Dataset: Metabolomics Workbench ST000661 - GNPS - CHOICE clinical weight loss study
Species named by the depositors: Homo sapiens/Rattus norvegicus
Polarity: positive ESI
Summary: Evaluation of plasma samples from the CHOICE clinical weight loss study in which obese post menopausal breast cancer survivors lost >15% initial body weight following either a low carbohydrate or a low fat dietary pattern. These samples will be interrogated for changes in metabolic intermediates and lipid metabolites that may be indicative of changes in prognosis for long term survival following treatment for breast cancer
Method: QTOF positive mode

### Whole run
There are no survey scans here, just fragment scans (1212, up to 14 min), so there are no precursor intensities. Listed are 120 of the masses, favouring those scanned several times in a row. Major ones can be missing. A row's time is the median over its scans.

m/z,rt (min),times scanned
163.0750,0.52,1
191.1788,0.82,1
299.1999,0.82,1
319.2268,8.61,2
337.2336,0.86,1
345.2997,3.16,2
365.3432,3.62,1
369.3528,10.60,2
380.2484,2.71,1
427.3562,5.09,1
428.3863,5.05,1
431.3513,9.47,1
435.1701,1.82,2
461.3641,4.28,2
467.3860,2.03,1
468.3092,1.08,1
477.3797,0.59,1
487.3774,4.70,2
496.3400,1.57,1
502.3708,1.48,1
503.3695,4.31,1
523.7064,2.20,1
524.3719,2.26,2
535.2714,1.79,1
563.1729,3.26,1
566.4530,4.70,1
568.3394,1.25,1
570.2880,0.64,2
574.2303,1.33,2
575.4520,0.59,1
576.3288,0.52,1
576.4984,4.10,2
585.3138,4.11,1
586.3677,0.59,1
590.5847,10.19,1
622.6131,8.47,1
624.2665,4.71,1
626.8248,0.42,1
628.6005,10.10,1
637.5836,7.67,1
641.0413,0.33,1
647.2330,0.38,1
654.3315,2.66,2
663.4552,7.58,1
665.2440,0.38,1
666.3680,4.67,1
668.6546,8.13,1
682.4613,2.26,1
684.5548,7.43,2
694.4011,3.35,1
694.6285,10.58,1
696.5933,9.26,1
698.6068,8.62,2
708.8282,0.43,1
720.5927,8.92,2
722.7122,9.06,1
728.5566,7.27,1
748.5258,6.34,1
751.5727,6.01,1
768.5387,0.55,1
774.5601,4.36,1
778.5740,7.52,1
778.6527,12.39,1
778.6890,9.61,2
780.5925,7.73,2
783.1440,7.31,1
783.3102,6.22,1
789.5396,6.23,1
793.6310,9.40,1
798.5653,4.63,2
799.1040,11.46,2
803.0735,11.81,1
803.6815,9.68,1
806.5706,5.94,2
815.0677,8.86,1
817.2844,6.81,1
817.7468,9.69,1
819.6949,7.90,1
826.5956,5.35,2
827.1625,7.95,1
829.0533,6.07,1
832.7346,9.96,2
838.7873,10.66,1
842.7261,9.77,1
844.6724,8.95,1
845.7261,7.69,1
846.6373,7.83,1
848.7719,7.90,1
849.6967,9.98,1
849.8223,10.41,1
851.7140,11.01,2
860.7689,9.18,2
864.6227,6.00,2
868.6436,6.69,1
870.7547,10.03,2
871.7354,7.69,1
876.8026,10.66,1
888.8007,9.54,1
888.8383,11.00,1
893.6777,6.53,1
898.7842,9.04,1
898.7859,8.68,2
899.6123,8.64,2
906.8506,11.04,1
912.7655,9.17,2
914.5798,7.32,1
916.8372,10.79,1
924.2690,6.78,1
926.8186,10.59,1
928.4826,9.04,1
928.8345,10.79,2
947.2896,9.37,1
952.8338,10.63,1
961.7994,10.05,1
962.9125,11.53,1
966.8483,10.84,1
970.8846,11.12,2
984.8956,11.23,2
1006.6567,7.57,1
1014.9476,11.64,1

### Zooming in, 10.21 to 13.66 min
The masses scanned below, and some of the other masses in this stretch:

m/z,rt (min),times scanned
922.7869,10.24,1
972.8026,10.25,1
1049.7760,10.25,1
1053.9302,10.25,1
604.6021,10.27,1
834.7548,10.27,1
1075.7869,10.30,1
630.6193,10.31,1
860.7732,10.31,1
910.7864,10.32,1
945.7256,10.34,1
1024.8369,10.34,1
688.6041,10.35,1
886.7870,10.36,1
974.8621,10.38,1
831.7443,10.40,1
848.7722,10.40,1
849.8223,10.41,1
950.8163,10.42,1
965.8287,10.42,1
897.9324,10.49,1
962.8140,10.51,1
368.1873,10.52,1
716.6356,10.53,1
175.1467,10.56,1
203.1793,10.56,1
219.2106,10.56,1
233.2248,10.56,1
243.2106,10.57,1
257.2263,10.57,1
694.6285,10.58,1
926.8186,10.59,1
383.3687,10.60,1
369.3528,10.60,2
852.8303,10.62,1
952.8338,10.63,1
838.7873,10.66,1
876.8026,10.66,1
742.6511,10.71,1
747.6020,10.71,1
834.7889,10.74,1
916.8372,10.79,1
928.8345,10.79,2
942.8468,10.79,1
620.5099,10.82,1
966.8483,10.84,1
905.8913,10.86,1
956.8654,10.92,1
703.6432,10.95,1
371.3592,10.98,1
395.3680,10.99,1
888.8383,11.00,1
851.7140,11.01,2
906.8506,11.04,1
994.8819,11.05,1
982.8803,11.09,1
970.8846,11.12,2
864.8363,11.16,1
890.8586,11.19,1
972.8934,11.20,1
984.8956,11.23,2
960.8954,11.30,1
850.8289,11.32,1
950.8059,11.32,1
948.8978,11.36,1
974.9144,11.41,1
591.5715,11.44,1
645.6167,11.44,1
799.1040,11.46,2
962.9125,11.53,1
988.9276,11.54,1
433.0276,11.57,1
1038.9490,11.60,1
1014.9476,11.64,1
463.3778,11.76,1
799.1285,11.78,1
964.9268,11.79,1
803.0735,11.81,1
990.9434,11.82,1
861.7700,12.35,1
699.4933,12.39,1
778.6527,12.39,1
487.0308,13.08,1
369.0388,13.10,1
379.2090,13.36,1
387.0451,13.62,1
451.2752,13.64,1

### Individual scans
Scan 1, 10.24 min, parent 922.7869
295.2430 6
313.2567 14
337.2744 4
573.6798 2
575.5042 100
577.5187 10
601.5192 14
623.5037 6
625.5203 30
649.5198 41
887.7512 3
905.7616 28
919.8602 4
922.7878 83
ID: [M+NH4]+ of TG 56:7, C59H100O6 (rule-based lipid annotation). Sum composition; the individual chains are not resolved.
Fragment ions:
  922.7878 C59H104NO6+ precursor
  905.7616 C59H101O6+ (loss of NH3)
  649.5198 C43H69O4+
  625.5203 C41H69O4+
  623.5037 C41H67O4+
  601.5192 C39H69O4+
  577.5187 C37H69O4+
  575.5042 C37H67O4+
  295.2430 C22H31+

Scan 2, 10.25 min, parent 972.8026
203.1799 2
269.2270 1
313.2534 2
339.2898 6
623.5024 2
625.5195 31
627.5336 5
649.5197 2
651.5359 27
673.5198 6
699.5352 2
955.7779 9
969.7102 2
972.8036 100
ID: [M+NH4]+ of TG 60:10, C63H102O6 (rule-based lipid annotation). Sum composition; the individual chains are not resolved.
Fragment ions:
  972.8036 C63H106NO6+ precursor
  955.7779 C63H103O6+ (loss of NH3)
  699.5352 C47H71O4+
  673.5198 C45H69O4+
  651.5359 C43H71O4+
  649.5197 C43H69O4+
  627.5336 C41H71O4+
  625.5195 C41H69O4+
  623.5024 C41H67O4+
  339.2898 C21H39O3+
  313.2534 C22H33O+
  269.2270 C20H29+
  203.1799 C15H23+

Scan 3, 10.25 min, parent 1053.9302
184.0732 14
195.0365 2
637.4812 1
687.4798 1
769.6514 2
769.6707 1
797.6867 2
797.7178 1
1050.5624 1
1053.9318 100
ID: Likely formula C63H125N2O7P ([M+H]+, ion C63H126N2O7P+). Estimated probability 0.73.
Candidates for C63H125N2O7P [M+H]+, with the chance of each:
  CCCCCCCCCCCCCC=CC(OC(=O)CCCCCCCCCCCCCCC)C(COP(=O)([O-])OCC[N+](C)(C)C)NC(=O)CCCCCCCCCCCCCCCCCCCCCCC 10%
  CCCCCCCCCCCC=CC(OC(=O)CCCCCCCCCCCCCCC)C(COP(=O)([O-])OCC[N+](C)(C)C)NC(=O)CCCCCCCCCCCCCCCCCCCCCCCCC 4%
  none of these 86%
Fragment ions:
  1053.9318 C63H126N2O7P+ precursor
  797.7178 C49H98O5P+
  797.6867 C47H94N2O5P+
  769.6514 C46H90O6P+
  184.0732 C5H15NO4P+

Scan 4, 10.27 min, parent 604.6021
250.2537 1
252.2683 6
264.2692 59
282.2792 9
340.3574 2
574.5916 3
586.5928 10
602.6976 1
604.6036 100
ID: Level 3: Cer 18:1;O2/22:0 | C40H79NO3 | [M+H-H2O]+.
Fragment ions:
  604.6036 C40H78NO2+ precursor
  586.5928 C40H76NO+ (loss of H2O)
  574.5916 C39H76NO+ (loss of CH2O)
  282.2792 C18H36NO+
  264.2692 C18H34N+
  252.2683 C17H34N+

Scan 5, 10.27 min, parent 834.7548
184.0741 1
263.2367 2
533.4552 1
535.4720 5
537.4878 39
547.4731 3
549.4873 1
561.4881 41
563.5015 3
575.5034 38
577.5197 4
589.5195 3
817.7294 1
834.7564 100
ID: triacylglycerol; TG 49:2; C52H96O6; [M+NH4]+.
Fragment ions:
  834.7564 C52H100NO6+ precursor
  589.5195 C38H69O4+
  577.5197 C37H69O4+
  575.5034 C37H67O4+
  563.5015 C36H67O4+
  561.4881 C36H65O4+
  547.4731 C35H63O4+
  537.4878 C34H65O4+
  535.4720 C34H63O4+
  263.2367 C18H31O+

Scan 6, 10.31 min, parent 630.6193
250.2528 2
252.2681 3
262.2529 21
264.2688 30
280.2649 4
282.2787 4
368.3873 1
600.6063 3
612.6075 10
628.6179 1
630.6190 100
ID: Composition C42H80NO2+; not identified further. Estimated probability 1.00. Likely class: Fatty Acyls.
Fragment ions:
  630.6190 C42H80NO2+ precursor
  612.6075 C42H78NO+ (loss of H2O)
  600.6063 C41H78NO+ (loss of CH2O)
  282.2787 C18H36NO+
  280.2649 C18H34NO+
  264.2688 C18H34N+
  262.2529 C18H32N+
  252.2681 C17H34N+
  250.2528 C17H32N+

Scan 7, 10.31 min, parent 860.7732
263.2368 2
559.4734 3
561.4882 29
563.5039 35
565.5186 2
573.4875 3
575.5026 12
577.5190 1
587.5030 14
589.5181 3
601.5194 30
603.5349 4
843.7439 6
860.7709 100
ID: Lipid: TG 51:3 (C54H98O6, [M+NH4]+).
Fragment ions:
  860.7709 C54H102NO6+ precursor
  843.7439 C54H99O6+ (loss of NH3)
  603.5349 C39H71O4+
  601.5194 C39H69O4+
  589.5181 C38H69O4+
  587.5030 C38H67O4+
  577.5190 C37H69O4+
  575.5026 C37H67O4+
  573.4875 C37H65O4+
  565.5186 C36H69O4+
  563.5039 C36H67O4+
  561.4882 C36H65O4+
  559.4734 C36H63O4+
  263.2368 C18H31O+

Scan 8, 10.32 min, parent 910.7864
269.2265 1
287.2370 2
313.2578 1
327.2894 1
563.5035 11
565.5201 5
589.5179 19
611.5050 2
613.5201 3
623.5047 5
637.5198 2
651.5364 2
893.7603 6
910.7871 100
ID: triacylglycerol; TG 55:6; C58H100O6; [M+NH4]+.
Fragment ions:
  910.7871 C58H104NO6+ precursor
  893.7603 C58H101O6+ (loss of NH3)
  651.5364 C43H71O4+
  637.5198 C42H69O4+
  623.5047 C41H67O4+
  613.5201 C40H69O4+
  611.5050 C40H67O4+
  589.5179 C38H69O4+
  565.5201 C36H69O4+
  563.5035 C36H67O4+
  327.2894 C20H39O3+
  287.2370 C20H31O+
  269.2265 C20H29+

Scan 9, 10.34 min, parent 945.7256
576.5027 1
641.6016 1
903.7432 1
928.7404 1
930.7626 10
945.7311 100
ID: Tentative composition C59H102KO6+. This ion alone may not settle the call.

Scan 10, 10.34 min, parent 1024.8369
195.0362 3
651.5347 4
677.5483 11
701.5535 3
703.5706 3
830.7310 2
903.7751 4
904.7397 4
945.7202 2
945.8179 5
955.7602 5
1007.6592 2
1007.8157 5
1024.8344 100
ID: Tentative composition C67H110NO6+. Estimated probability 0.76. Likely class: Glycerolipids.
Fragment ions:
  1024.8344 C67H110NO6+ precursor
  955.7602 C62H101NO6+•
  945.8179 C62H107NO5+•
  904.7397 C58H98NO6+
  903.7751 C60H103O5+
  701.5535 C47H73O4+
  677.5483 C45H73O4+
  651.5347 C43H71O4+

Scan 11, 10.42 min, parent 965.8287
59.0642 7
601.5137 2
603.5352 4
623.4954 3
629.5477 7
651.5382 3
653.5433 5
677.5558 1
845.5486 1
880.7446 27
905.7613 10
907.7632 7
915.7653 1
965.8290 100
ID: Tentative composition C61H109N2O6+. This ion alone may not settle the call. Estimated probability 0.62.
Fragment ions:
  965.8290 C61H109N2O6+ precursor
  907.7632 C58H101NO6+•
  905.7613 C59H101O6+ (loss of C2H8N2)
  880.7446 C56H98NO6+ (loss of C5H11N)
  653.5433 C38H73N2O6+
  651.5382 C43H71O4+
  623.4954 C40H65NO4+•
  603.5352 C39H71O4+
  601.5137 C34H69N2O6+

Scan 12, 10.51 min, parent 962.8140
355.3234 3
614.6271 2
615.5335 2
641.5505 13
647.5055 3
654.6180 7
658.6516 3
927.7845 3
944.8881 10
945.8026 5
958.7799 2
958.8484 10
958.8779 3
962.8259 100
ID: Tentative composition C62H108NO6+.

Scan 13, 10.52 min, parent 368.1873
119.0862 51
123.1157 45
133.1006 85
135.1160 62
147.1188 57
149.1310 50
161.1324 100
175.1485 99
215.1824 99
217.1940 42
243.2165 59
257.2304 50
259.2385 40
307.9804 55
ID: Tentative composition C22H26NO4+. A better scan would help confirm this.

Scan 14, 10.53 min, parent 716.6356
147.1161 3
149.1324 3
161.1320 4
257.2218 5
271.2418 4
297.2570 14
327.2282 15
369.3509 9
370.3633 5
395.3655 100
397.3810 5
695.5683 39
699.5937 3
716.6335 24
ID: Probably CE 22:5, C49H78O2, as [M+NH4]+. Estimated probability 0.77.
Fragment ions:
  716.6335 C49H82NO2+ precursor
  397.3810 C29H49+
  395.3655 C29H47+
  369.3509 C27H45+
  297.2570 C22H33+
  161.1320 C12H17+

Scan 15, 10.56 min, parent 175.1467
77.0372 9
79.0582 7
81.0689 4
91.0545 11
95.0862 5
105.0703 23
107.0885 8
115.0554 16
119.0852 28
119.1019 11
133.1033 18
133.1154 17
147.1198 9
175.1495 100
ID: Fragments with one fitting formula: 119.0852 C9H11+, 105.0703 C8H9+, 95.0862 C7H11+, 91.0545 C7H7+. Possible markers: 91.0545 (benzyl or tropylium).

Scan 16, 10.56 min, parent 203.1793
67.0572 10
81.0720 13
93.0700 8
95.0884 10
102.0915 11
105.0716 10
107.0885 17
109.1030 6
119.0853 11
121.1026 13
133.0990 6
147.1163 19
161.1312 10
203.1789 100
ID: Tentative composition C15H23+. A better scan would help confirm this.

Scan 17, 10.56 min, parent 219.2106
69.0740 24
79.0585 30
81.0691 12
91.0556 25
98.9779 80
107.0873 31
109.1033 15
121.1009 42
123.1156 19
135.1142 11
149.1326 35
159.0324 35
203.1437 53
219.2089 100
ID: Fragments with one fitting formula: 149.1326 C11H17+, 121.1009 C9H13+.

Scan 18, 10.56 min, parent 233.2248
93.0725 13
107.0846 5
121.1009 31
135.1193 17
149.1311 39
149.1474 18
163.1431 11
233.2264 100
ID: Tentative composition C17H29+.

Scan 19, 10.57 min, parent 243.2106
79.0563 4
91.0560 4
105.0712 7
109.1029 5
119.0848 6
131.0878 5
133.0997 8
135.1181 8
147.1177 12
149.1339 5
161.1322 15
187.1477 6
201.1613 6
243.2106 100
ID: Composition C18H27+; not identified further. A better scan would help confirm this.

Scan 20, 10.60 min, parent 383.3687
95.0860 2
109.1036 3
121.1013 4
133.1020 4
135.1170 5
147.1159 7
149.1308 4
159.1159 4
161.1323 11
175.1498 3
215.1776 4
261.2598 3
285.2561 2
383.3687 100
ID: Composition C28H47+; not identified further. Estimated probability 1.00. Likely class: Steroids and steroid derivatives.
Fragment ions:
  383.3687 C28H47+ precursor
  285.2561 C21H33+ (loss of C7H14)
  161.1323 C12H17+
  159.1159 C12H15+
  147.1159 C11H15+
  135.1170 C10H15+
  133.1020 C10H13+
  121.1013 C9H13+
  95.0860 C7H11+

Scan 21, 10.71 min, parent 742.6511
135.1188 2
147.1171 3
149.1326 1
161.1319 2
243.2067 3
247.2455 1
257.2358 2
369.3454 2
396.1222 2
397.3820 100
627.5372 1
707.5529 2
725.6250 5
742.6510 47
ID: [M+NH4]+ of C51H80O2; a weak lead is SE 29:1/22:6, CCC=CCC=CCC=CCC=CCC=CCC=CCCC(=O)OC1CCC2(C)C(=CCC3C2CCC2(C)C(C(C)CCC(CC)C(C)C)CCC32)C1 or something close to it. Estimated probability 0.69. Likely class: Steroids and steroid derivatives.
Fragment ions:
  742.6510 C51H84NO2+ precursor
  725.6250 C51H81O2+ (loss of NH3)
  397.3820 C29H49+

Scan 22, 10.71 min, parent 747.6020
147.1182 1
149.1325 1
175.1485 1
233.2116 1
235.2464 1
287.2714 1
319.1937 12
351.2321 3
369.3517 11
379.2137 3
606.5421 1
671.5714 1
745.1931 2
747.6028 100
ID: Elutes with scan 21, and together they fit one molecule, C51H80O2, as [M+NH4]+ there and [M+Na]+ here. So this ion is probably C51H80NaO2+.

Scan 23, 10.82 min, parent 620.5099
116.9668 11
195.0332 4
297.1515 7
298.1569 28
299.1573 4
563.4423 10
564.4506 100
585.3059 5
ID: Ranked ion formulas (unconfirmed): C34H70NO8+ 0.43.

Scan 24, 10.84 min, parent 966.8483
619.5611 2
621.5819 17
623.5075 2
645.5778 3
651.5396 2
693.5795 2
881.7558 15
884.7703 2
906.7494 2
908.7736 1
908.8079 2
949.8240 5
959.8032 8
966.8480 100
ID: triacylglycerol; TG 59:6; C62H108O6; [M+NH4]+.
Fragment ions:
  966.8480 C62H112NO6+ precursor
  949.8240 C62H109O6+ (loss of NH3)
  908.8079 C59H106NO5+ (loss of C3H6O)
  908.7736 C58H102NO6+ (loss of C4H10)
  884.7703 C56H102NO6+ (loss of C6H10)
  881.7558 C57H101O6+ (loss of C5H11N)
  693.5795 C46H77O4+
  645.5778 C42H77O4+
  623.5075 C41H67O4+
  621.5819 C40H77O4+

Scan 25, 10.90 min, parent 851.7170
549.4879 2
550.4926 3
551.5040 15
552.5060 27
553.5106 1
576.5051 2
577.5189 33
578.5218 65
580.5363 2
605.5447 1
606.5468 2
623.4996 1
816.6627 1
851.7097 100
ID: Tentative composition C53H96NaO6+.

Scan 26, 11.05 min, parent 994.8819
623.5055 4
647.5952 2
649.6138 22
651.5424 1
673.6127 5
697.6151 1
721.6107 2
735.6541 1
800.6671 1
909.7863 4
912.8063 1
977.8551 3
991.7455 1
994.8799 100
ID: [M+NH4]+ of TG 61:6, C64H112O6 (rule-based lipid annotation).
Fragment ions:
  994.8799 C64H116NO6+ precursor
  977.8551 C64H113O6+ (loss of NH3)
  912.8063 C58H106NO6+ (loss of C6H10)
  909.7863 C59H105O6+ (loss of C5H11N)
  721.6107 C48H81O4+
  697.6151 C46H81O4+
  673.6127 C44H81O4+
  649.6138 C42H81O4+
  647.5952 C42H79O4+
  623.5055 C41H67O4+

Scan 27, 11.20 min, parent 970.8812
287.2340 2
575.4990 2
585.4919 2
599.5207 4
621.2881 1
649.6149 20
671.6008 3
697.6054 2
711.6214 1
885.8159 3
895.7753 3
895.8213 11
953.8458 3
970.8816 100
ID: Tentative composition C62H116NO6+.
Fragment ions:
  970.8816 C62H116NO6+ precursor
  885.8159 C57H107NO5+•
  697.6054 C45H79NO4+•
  671.6008 C44H79O4+
  649.6149 C42H81O4+
  585.4919 C38H65O4+

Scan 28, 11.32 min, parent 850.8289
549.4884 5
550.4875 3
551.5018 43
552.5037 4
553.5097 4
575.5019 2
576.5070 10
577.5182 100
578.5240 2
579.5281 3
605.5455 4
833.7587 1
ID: Tentative composition C54H108NO5+.

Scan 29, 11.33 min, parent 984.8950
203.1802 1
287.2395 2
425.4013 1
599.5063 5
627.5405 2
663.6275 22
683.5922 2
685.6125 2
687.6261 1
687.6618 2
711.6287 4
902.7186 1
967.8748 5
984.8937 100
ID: Level 3: TG 60:4 | C63H114O6 | [M+NH4]+.
Fragment ions:
  984.8937 C63H118NO6+ precursor
  967.8748 C63H115O6+ (loss of NH3)
  711.6287 C47H83O4+
  687.6618 C46H87O3+
  687.6261 C45H83O4+
  685.6125 C45H81O4+
  663.6275 C43H83O4+
  599.5063 C39H67O4+
  203.1802 C15H23+

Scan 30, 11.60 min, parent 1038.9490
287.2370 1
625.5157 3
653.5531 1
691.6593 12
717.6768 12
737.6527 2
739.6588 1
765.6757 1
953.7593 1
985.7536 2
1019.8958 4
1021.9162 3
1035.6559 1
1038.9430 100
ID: Tentative composition C67H124NO6+.
Fragment ions:
  1038.9430 C67H124NO6+ precursor
  1021.9162 C67H121O6+ (loss of NH3)
  765.6757 C51H89O4+
  739.6588 C49H87O4+
  717.6768 C47H89O4+
  691.6593 C45H87O4+
  653.5531 C43H73O4+
  625.5157 C41H69O4+
  287.2370 C20H31O+

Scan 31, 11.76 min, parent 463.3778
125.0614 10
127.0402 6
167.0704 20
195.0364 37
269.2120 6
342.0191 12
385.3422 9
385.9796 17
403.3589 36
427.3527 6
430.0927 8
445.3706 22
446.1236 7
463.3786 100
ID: Composition C29H51O4+; not identified further. A better scan would help confirm this.

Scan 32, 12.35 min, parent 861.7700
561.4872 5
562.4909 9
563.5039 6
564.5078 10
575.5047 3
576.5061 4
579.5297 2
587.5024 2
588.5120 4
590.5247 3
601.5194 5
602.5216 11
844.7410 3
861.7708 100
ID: Tentative composition C54H102NO6+. What was isolated is the M+1 isotope of that ion.

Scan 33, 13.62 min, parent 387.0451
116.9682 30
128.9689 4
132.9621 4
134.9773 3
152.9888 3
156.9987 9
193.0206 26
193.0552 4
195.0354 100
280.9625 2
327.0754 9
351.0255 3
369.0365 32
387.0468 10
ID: Ranked ion formulas (unconfirmed): C18H12FN2O5S+ 0.40; C15H13F2N2O6S+ 0.34; C16H16N2NaO4S2+ 0.10.

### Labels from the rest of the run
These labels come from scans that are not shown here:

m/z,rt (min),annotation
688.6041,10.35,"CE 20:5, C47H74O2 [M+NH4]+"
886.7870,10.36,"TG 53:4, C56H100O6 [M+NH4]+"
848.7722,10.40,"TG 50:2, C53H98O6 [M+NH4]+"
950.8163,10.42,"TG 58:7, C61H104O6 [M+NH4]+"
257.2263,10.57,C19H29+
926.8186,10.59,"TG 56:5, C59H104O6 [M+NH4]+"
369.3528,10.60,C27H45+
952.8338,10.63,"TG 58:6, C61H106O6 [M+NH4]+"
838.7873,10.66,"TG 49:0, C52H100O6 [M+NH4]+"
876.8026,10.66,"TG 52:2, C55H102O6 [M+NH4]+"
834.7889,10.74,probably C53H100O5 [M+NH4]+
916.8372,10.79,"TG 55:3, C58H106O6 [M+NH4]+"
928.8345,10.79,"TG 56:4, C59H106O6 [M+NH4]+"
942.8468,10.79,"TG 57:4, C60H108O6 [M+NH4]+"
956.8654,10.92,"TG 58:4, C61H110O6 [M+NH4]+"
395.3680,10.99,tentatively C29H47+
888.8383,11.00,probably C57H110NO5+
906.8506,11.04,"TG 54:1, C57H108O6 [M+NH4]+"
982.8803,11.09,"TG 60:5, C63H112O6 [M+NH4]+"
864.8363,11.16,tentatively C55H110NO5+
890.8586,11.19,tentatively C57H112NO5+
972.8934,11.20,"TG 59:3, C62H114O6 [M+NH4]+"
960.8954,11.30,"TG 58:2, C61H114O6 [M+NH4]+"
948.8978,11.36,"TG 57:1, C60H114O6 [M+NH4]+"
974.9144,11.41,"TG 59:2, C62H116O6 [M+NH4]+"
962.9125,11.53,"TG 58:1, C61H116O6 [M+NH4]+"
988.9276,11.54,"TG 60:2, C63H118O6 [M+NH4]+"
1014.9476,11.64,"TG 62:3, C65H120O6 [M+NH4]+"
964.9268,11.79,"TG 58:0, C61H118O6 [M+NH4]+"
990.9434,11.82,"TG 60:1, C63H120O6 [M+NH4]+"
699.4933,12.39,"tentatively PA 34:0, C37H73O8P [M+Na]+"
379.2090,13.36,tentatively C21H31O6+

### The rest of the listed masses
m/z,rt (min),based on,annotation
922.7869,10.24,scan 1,"TG 56:7, C59H100O6 [M+NH4]+"
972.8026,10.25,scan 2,"TG 60:10, C63H102O6 [M+NH4]+"
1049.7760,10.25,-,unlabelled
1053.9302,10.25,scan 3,probably C63H125N2O7P [M+H]+
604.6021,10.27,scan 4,"Cer 18:1;O2/22:0, C40H79NO3 [M+H-H2O]+"
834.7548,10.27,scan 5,"TG 49:2, C52H96O6 [M+NH4]+"
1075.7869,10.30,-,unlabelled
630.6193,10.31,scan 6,C42H80NO2+
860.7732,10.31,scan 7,"TG 51:3, C54H98O6 [M+NH4]+"
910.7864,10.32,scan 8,"TG 55:6, C58H100O6 [M+NH4]+"
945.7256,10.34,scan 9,tentatively C59H102KO6+
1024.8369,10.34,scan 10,tentatively C67H110NO6+
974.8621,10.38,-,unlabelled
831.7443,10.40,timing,probably [M+H]+ of the molecule that gives 848.7722 (TG 50:2)
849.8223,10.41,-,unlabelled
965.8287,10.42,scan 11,tentatively C61H109N2O6+
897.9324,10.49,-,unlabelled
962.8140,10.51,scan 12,tentatively C62H108NO6+
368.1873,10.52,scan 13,tentatively C22H26NO4+
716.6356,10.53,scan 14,"likely CE 22:5, C49H78O2 [M+NH4]+"
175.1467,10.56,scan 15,unlabelled
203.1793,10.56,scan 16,tentatively C15H23+
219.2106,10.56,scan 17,unlabelled
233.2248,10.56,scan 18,tentatively C17H29+
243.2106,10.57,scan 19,probably C18H27+
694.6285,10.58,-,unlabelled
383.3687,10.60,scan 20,C28H47+
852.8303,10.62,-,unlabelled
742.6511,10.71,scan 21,"tentatively SE 29:1/22:6 or an isomer, C51H80O2 [M+NH4]+"
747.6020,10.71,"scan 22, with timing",probably [M+Na]+ of the molecule that gives 742.6511 (tentatively SE 29:1/22:6 or an isomer)
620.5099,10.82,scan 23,unlabelled
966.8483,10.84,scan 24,"TG 59:6, C62H108O6 [M+NH4]+"
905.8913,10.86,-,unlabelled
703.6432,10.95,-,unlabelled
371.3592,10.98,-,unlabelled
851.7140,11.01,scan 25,tentatively C53H96NaO6+
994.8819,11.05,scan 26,"TG 61:6, C64H112O6 [M+NH4]+"
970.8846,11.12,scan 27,tentatively C62H116NO6+
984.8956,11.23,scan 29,"TG 60:4, C63H114O6 [M+NH4]+"
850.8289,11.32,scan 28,tentatively C54H108NO5+
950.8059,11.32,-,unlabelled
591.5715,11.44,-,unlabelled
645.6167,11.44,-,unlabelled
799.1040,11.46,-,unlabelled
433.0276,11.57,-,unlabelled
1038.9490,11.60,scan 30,tentatively C67H124NO6+
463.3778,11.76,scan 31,probably C29H51O4+
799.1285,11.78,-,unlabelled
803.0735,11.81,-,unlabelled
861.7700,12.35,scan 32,perhaps an isotope peak of C54H102NO6+
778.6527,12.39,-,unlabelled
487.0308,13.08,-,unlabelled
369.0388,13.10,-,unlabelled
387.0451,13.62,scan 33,unlabelled
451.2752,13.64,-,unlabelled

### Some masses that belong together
- At 10.40 min, 2 masses probably come from one molecule, TG 50:2 (C53H98O6): 848.7722 [M+NH4]+ and 831.7443 [M+H]+.
- At 10.71 min, 2 masses probably come from one molecule, tentatively SE 29:1/22:6 or an isomer (C51H80O2): 742.6511 [M+NH4]+ and 747.6020 [M+Na]+.